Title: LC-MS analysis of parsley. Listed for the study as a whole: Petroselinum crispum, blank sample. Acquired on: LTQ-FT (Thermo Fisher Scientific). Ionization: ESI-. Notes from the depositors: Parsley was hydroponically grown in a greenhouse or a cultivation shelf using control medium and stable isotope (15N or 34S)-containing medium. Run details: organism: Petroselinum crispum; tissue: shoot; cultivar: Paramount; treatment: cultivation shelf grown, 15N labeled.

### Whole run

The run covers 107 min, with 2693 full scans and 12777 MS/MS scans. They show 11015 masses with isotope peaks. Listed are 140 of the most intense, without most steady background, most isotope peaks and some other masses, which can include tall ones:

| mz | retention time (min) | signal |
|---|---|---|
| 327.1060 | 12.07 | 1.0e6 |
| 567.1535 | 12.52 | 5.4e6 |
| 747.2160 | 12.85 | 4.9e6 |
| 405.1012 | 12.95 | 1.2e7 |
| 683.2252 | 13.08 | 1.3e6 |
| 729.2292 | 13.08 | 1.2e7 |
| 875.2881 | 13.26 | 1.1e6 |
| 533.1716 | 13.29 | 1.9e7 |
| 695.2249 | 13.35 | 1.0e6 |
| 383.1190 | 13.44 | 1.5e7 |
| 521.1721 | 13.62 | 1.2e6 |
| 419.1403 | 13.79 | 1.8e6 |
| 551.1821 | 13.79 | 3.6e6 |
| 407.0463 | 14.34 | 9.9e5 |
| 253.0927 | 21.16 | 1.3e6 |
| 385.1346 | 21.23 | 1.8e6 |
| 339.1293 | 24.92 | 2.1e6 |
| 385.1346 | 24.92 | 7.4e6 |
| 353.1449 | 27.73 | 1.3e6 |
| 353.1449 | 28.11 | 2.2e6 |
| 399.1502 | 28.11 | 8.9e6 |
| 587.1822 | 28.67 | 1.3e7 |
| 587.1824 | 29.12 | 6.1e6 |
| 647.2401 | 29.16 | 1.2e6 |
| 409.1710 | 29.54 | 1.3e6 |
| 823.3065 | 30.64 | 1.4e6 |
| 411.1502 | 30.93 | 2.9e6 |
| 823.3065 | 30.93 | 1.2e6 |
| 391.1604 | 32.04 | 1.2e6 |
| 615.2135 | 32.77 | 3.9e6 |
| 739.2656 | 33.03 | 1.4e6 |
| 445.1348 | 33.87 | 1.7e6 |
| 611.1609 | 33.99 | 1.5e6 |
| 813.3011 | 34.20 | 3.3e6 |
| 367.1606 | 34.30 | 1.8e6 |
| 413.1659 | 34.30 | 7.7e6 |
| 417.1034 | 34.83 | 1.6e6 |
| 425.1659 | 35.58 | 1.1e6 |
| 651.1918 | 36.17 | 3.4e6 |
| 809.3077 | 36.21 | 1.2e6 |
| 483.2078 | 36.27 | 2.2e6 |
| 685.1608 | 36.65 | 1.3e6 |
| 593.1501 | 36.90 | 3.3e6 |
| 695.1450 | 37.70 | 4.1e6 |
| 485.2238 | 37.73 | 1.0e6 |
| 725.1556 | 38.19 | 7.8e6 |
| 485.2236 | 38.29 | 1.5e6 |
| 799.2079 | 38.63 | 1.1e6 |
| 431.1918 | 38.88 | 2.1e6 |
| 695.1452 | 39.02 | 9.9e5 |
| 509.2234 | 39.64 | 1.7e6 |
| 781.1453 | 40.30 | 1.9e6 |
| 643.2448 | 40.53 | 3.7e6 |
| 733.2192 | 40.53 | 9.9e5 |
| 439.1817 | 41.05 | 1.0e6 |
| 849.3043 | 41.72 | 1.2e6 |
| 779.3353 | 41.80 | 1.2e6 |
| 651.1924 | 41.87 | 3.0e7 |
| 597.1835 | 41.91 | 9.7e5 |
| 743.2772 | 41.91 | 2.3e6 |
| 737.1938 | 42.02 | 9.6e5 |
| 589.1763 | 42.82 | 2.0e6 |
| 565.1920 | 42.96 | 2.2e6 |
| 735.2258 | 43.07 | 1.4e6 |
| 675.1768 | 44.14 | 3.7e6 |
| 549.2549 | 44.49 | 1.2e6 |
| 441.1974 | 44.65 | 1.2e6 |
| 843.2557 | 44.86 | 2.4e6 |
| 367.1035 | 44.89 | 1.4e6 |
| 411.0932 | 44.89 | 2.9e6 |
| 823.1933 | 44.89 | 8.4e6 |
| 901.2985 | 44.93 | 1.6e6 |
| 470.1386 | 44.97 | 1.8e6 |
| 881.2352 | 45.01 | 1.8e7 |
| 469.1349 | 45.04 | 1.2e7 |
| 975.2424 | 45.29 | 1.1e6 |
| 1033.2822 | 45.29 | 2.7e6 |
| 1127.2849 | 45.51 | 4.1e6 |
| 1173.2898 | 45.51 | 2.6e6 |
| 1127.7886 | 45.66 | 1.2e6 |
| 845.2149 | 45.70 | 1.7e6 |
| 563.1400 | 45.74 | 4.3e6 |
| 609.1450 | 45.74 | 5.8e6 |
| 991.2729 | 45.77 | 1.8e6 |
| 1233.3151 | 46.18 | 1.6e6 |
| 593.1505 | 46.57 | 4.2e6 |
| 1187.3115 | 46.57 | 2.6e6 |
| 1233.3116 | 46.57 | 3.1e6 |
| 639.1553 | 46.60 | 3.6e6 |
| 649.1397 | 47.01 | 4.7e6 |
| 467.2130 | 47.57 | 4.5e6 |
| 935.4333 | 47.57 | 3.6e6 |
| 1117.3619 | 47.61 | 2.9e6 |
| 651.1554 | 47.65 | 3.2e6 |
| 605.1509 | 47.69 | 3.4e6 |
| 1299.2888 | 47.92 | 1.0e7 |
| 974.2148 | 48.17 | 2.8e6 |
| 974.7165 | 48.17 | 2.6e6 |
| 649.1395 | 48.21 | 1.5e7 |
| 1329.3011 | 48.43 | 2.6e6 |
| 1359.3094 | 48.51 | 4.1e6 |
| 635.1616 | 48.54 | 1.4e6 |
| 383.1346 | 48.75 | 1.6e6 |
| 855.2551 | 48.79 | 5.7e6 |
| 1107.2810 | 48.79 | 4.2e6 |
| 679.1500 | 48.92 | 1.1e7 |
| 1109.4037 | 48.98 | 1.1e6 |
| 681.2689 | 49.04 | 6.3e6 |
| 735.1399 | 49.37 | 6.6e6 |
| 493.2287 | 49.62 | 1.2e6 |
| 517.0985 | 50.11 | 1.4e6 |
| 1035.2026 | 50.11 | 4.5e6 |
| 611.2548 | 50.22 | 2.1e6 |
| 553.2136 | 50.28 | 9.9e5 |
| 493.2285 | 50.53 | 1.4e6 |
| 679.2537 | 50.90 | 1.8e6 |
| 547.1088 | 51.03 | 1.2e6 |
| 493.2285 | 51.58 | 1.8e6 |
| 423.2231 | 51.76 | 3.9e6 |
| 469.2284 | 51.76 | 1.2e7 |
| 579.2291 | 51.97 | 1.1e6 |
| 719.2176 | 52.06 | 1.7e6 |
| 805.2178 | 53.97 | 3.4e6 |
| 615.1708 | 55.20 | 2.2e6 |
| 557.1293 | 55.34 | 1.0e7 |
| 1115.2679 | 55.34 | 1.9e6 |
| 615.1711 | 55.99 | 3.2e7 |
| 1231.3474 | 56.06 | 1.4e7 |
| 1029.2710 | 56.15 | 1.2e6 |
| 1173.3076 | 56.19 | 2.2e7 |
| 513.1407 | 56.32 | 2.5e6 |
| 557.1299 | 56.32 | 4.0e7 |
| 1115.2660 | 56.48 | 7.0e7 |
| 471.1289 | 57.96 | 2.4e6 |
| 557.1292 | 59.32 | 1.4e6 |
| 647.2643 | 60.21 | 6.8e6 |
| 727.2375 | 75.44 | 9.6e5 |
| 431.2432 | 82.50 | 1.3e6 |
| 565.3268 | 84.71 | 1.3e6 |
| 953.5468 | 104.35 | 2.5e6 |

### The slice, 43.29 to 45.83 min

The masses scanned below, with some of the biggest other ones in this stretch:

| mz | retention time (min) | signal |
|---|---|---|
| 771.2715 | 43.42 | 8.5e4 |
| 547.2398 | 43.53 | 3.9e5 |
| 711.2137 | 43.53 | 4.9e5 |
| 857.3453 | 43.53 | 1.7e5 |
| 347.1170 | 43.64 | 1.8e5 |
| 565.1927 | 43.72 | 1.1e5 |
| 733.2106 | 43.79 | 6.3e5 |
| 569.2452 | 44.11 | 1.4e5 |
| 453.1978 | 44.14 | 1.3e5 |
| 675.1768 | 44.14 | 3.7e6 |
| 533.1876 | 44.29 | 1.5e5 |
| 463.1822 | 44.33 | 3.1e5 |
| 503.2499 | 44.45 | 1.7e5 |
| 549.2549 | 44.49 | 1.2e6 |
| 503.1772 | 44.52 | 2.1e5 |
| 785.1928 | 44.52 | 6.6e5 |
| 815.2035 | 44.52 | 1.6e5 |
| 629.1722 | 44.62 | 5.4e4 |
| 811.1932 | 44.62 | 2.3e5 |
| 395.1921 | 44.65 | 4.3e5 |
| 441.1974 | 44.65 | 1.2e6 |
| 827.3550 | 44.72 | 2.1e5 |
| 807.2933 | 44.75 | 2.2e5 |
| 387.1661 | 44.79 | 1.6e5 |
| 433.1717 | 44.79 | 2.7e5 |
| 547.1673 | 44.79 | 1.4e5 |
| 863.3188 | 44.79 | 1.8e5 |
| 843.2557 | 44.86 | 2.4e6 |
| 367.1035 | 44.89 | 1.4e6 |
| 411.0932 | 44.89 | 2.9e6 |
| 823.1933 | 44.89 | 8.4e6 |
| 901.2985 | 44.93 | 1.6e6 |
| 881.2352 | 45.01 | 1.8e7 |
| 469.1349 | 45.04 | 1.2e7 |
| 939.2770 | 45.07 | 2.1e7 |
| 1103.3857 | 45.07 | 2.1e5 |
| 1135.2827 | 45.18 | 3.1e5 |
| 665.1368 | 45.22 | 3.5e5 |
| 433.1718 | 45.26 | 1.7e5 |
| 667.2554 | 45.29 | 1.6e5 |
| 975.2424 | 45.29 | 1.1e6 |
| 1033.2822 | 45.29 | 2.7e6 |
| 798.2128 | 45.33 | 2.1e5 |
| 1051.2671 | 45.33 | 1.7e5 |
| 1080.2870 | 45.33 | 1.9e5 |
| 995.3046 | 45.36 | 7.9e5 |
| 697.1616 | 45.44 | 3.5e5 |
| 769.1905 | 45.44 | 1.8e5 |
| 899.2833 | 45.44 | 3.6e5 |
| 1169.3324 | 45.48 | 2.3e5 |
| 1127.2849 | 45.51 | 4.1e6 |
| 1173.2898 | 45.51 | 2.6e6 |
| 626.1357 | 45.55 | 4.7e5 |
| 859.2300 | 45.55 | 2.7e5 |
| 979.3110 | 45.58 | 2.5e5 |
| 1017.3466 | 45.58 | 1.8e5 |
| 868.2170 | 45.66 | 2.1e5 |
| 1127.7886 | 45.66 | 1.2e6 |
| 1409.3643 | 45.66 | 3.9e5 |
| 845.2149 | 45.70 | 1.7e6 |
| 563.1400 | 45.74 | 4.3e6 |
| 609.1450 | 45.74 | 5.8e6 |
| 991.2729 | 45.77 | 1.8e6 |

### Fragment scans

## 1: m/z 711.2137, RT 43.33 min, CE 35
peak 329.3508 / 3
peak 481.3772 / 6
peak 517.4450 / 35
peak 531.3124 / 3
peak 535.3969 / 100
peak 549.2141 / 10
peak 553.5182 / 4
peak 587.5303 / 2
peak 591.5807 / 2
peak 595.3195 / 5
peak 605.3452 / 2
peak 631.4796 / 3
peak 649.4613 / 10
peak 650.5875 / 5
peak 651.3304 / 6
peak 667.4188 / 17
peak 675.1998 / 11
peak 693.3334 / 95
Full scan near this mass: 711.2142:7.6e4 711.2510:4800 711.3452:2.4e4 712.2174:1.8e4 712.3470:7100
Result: Best ion formula, uncertain: C32H39O18-. This scan alone may not settle the call. Much of the strong signal is not assigned to this ion.

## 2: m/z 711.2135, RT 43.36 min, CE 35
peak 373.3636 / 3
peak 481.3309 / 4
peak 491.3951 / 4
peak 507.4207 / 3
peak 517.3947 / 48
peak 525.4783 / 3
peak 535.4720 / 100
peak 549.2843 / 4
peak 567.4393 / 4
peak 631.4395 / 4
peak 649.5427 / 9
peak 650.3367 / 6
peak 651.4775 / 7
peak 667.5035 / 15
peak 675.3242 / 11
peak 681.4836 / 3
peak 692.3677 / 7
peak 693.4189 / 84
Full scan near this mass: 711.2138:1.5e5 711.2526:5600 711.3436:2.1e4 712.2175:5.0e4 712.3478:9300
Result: Best ion formula, uncertain: C32H39O18-. Much of the strong signal is not assigned to this ion.

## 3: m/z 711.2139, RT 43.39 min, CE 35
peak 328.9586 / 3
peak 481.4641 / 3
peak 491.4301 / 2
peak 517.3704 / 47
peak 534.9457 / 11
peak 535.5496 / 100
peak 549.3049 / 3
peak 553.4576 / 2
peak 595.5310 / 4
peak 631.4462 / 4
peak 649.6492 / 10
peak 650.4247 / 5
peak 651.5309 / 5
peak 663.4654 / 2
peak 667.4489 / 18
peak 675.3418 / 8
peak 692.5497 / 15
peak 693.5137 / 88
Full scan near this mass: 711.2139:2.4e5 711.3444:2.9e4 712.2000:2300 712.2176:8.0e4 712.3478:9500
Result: Best ion formula, uncertain: C32H39O18-. Much of the strong signal is not assigned to this ion.

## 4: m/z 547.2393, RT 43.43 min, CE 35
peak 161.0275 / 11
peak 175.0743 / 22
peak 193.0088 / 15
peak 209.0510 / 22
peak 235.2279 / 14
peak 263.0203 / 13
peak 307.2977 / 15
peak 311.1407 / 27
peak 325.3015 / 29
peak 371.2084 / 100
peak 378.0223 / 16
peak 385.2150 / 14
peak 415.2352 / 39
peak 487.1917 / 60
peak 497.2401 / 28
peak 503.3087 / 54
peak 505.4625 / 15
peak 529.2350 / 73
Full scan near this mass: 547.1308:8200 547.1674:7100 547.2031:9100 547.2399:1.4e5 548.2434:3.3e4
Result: Best ion formula, uncertain: C25H39O13-. This scan alone may not settle the call.

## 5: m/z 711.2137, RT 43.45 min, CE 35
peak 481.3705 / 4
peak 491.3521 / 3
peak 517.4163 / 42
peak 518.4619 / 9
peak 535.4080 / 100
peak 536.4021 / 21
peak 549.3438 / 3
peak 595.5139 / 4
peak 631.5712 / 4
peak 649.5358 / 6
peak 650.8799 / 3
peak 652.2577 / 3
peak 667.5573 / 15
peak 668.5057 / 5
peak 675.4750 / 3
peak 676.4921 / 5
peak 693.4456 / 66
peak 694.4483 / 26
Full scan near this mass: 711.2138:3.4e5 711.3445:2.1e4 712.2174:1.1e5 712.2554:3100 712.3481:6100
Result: Best ion formula, uncertain: C32H39O18-. Much of the strong signal is not assigned to this ion.

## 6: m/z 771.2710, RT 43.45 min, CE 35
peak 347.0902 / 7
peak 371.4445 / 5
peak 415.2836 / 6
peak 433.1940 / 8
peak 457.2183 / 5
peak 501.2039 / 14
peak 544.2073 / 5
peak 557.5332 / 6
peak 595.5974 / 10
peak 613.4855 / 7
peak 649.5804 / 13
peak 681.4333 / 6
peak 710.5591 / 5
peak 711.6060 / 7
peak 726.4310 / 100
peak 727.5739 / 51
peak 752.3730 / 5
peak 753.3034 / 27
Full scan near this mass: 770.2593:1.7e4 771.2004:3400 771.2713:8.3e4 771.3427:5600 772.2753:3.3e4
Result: Best ion formula, uncertain: C35H47O19-. This scan alone may not settle the call. Much of the strong signal is not assigned to this ion.

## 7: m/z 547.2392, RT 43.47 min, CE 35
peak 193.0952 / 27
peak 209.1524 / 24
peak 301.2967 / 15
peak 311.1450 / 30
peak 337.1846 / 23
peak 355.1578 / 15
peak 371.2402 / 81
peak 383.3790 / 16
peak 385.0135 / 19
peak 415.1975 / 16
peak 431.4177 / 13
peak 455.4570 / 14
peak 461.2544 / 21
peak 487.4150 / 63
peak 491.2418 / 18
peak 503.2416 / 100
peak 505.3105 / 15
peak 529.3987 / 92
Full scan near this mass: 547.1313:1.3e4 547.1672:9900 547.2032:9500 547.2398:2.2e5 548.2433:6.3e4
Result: Best ion formula, uncertain: C25H39O13-. This scan alone may not settle the call. Much of the strong signal is not assigned to this ion.

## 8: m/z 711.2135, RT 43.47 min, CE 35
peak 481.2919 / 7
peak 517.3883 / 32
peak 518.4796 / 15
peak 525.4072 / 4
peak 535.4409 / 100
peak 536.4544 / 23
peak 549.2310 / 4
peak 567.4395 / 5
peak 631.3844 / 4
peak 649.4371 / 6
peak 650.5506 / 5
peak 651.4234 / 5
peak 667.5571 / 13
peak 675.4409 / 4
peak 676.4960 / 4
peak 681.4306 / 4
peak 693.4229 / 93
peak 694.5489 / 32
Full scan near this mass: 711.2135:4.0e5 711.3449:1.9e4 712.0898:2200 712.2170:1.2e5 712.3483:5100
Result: Best ion formula, uncertain: C32H39O18-. Much of the strong signal is not assigned to this ion.

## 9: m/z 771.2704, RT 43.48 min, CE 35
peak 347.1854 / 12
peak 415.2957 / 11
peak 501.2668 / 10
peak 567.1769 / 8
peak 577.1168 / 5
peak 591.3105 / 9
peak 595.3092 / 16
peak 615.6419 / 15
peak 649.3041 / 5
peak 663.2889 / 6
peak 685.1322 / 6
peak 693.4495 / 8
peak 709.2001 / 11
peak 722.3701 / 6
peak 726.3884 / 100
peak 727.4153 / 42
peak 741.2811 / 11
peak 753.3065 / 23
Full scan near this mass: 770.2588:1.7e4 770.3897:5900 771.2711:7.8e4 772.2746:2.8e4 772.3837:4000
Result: Best ion formula, uncertain: C35H47O19-. Much of the strong signal is not assigned to this ion.

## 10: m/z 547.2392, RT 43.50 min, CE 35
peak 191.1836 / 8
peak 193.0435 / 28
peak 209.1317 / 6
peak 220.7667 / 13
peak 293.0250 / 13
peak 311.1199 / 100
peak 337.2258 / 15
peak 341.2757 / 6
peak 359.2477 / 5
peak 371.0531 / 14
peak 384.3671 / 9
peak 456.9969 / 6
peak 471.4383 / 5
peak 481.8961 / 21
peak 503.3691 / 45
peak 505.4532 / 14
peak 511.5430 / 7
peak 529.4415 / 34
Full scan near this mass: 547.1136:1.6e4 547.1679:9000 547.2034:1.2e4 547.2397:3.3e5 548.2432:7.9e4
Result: Best ion formula, uncertain: C25H39O13-. This scan alone may not settle the call. Much of the strong signal is not assigned to this ion.

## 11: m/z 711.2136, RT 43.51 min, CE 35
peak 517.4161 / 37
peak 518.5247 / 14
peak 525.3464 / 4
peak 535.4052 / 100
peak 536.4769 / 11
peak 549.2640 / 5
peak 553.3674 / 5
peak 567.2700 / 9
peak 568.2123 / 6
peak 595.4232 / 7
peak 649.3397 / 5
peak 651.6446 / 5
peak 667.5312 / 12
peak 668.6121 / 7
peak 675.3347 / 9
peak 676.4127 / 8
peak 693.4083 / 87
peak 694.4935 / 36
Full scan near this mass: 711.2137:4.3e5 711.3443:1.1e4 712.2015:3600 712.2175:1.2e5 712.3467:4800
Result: Best ion formula, uncertain: C32H39O18-. Much of the strong signal is not assigned to this ion.

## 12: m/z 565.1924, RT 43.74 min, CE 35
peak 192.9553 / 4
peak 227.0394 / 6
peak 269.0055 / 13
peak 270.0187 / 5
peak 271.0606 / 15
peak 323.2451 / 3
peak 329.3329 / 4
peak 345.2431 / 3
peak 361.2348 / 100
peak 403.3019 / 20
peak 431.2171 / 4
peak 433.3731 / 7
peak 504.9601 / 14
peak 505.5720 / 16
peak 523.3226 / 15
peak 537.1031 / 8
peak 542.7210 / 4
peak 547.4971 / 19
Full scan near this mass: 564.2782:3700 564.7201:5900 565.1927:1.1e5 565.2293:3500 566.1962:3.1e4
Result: Best ion formula, uncertain: C27H33O13-. This scan alone may not settle the call. Much of the strong signal is not assigned to this ion.

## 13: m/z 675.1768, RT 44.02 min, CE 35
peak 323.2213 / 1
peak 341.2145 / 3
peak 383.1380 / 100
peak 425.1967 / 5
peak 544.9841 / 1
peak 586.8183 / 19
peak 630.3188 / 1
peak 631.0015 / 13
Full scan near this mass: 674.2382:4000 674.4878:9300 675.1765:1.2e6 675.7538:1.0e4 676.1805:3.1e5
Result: Tentative formulas, best first: C22H36N4O18P-, score 0.18.

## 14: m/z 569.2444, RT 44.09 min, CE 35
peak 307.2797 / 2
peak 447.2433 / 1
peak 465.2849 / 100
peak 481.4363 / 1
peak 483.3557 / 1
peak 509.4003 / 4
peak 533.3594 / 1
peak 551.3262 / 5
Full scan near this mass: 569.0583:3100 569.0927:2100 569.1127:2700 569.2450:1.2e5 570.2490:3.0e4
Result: Tentative formulas, best first: C28H43O8P2-, score 0.78; C28H41O10S-, score 0.09. The first would be C28H44O8P2 as [M-H]-.

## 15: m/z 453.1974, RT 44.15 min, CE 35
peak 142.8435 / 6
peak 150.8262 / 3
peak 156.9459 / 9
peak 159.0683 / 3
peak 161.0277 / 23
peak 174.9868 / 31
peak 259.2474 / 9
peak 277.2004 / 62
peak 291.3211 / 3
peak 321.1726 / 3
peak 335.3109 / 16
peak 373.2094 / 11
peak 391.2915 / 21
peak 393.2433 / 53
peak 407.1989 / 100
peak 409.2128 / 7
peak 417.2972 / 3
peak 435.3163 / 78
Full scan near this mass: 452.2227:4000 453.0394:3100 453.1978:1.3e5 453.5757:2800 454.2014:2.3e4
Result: Best ion formula, uncertain: C19H33O12-. Much of the strong signal is not assigned to this ion.

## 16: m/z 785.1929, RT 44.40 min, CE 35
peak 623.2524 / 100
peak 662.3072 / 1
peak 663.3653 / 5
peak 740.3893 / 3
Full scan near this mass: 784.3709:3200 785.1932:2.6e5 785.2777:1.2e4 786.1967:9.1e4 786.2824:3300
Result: Ion formula C37H37O19-; adduct and structure open. This scan alone may not settle the call. Much of the strong signal is not assigned to this ion.

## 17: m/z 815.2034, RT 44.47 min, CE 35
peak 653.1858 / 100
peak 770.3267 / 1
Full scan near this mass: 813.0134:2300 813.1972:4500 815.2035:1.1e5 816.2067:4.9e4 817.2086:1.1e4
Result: Ion formula C38H39O20-; adduct and structure open. (p = 0.96). Likely class: Flavonoids.
Assigned peaks:
  m/z 653.1858 C33H33O14- (C5H6O6 lost)

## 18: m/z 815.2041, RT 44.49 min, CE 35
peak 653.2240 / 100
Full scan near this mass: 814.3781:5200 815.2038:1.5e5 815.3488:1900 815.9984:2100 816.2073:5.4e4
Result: Ion formula C38H39O20-; adduct and structure open. This scan alone may not settle the call. (p = 0.94).
Assigned peaks:
  m/z 653.2240 C34H37O13- (C4H2O7 lost)

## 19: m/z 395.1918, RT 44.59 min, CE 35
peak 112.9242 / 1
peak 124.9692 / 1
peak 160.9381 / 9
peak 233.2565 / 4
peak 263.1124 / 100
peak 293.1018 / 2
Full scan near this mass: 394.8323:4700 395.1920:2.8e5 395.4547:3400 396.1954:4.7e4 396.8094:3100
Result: Best ion formula, uncertain: C17H31O10-. This scan alone may not settle the call.

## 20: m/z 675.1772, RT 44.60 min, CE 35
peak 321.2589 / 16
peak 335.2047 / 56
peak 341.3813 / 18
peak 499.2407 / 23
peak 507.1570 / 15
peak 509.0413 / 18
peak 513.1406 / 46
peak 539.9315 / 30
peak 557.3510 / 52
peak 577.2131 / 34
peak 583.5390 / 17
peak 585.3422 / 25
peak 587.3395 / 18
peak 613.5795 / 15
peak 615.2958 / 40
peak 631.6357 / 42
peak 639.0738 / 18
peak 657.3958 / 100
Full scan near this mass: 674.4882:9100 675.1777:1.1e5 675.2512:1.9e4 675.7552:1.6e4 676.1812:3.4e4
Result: Best ion formula, uncertain: C28H35O19-. This ion alone may not settle the call. Much of the strong signal is not assigned to this ion.

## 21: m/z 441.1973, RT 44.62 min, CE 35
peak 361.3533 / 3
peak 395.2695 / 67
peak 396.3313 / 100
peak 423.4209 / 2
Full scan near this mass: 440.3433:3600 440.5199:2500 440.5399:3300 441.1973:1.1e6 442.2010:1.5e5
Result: Best ion formula, uncertain: C18H33O12-. This ion alone may not settle the call. Much of the strong signal is not assigned to this ion.

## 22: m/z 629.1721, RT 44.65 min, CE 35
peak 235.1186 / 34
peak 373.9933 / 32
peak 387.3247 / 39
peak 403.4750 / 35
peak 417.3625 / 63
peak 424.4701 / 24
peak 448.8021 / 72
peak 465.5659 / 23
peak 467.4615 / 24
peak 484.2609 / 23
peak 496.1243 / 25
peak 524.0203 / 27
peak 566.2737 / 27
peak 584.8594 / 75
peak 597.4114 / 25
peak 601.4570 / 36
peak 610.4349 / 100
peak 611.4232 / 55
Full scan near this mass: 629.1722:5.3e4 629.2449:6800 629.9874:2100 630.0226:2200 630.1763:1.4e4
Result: Best ion formula, uncertain: C27H33O17-. Much of the strong signal is not assigned to this ion.

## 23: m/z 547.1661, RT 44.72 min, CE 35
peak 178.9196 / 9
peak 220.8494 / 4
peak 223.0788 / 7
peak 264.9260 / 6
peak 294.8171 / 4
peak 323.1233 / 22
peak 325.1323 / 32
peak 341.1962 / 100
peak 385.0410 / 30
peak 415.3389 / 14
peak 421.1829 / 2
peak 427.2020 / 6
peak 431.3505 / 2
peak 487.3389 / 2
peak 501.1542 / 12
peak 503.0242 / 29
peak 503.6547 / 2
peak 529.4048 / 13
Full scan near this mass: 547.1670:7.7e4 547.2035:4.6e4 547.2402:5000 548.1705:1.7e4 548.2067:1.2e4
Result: Best ion formula, uncertain: C23H31O15-.

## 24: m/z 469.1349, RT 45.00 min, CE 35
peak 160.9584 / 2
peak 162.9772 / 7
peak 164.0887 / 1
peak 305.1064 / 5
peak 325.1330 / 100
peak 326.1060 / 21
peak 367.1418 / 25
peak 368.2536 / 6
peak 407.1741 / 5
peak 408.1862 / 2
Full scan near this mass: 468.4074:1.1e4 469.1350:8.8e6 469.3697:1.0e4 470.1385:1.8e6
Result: Ion formula C21H25O12-; adduct and structure open. This scan alone may not settle the call. Much of the strong signal is not assigned to this ion.

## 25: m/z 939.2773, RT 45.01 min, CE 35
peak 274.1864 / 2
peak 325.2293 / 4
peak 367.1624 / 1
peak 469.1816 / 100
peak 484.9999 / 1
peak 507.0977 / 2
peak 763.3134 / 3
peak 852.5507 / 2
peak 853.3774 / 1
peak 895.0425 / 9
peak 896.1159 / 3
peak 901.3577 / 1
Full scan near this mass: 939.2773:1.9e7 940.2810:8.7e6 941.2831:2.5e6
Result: Best ion formula, uncertain: C42H51O24-. This scan alone may not settle the call. (p = 0.79).
Assigned peaks:
  m/z 469.1816 C33H25O3-

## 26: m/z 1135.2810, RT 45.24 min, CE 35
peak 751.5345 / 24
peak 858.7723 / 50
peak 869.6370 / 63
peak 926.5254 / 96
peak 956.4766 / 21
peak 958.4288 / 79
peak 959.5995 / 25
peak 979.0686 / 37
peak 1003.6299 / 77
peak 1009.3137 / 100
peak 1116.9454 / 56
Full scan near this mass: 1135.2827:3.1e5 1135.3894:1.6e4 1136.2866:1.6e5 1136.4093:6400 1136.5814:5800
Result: Best ion formula, uncertain: C50H55O30-. This scan alone may not settle the call. Much of the strong signal is not assigned to this ion.

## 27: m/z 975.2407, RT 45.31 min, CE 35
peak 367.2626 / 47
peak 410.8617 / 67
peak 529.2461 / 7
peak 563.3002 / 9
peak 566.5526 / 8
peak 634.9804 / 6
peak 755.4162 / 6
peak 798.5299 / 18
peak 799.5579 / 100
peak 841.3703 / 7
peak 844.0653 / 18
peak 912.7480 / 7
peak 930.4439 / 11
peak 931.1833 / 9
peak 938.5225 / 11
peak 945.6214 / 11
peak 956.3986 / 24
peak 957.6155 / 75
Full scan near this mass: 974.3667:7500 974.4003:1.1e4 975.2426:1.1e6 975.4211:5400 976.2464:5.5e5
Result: Best ion formula, uncertain: C44H47O25-. Much of the strong signal is not assigned to this ion.

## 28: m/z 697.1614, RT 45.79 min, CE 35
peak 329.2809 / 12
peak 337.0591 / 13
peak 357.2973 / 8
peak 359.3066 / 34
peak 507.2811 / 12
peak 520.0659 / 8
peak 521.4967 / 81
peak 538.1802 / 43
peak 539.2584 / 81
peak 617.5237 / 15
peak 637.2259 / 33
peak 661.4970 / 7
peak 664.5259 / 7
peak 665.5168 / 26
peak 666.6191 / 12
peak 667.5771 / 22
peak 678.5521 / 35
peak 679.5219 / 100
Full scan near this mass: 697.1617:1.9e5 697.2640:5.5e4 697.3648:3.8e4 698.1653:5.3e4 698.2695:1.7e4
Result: Best ion formula, uncertain: C30H33O19-. Much of the strong signal is not assigned to this ion.

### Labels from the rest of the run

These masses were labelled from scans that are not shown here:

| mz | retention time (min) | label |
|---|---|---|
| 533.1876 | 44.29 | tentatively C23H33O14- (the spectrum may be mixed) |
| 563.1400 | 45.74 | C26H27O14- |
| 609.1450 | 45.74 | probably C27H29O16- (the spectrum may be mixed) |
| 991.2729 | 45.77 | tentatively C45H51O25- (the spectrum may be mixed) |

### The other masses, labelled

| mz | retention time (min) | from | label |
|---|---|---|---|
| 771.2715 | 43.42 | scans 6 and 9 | tentatively C35H47O19- (the spectrum may be mixed) |
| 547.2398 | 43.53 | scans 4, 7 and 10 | tentatively C25H39O13- |
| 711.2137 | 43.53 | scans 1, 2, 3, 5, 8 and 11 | tentatively C32H39O18- (the spectrum may be mixed) |
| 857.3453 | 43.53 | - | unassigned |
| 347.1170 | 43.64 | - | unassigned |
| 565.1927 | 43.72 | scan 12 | tentatively C27H33O13- (the spectrum may be mixed) |
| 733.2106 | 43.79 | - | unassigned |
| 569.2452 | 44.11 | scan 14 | unassigned |
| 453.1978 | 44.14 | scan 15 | tentatively C19H33O12- (the spectrum may be mixed) |
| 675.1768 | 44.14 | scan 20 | tentatively C28H35O19- (the spectrum may be mixed) |
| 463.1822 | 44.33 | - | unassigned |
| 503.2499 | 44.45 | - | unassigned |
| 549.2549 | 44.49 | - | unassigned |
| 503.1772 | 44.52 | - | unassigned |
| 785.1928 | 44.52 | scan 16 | probably C37H37O19- (the spectrum may be mixed) |
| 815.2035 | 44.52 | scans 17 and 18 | C38H39O20- |
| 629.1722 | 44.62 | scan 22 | tentatively C27H33O17- (the spectrum may be mixed) |
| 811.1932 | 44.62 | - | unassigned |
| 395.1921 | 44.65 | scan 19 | tentatively C17H31O10- |
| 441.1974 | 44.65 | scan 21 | tentatively C18H33O12- (the spectrum may be mixed) |
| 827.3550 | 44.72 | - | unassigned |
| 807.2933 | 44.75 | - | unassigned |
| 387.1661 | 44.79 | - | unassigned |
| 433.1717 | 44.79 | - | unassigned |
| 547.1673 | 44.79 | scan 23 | tentatively C23H31O15- |
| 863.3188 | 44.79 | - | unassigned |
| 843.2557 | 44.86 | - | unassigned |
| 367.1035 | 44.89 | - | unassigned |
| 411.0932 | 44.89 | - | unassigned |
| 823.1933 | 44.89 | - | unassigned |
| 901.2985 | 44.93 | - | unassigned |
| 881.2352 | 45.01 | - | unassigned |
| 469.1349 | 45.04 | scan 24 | probably C21H25O12- (the spectrum may be mixed) |
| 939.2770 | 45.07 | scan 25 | tentatively C42H51O24- |
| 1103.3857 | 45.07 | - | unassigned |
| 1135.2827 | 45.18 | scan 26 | tentatively C50H55O30- (the spectrum may be mixed) |
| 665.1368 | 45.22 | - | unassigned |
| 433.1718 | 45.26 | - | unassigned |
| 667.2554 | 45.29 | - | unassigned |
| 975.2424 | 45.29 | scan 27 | tentatively C44H47O25- (the spectrum may be mixed) |
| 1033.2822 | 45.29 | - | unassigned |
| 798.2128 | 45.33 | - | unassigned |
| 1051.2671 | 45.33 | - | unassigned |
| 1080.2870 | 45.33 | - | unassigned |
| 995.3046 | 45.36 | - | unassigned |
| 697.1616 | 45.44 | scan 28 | tentatively C30H33O19- (the spectrum may be mixed) |
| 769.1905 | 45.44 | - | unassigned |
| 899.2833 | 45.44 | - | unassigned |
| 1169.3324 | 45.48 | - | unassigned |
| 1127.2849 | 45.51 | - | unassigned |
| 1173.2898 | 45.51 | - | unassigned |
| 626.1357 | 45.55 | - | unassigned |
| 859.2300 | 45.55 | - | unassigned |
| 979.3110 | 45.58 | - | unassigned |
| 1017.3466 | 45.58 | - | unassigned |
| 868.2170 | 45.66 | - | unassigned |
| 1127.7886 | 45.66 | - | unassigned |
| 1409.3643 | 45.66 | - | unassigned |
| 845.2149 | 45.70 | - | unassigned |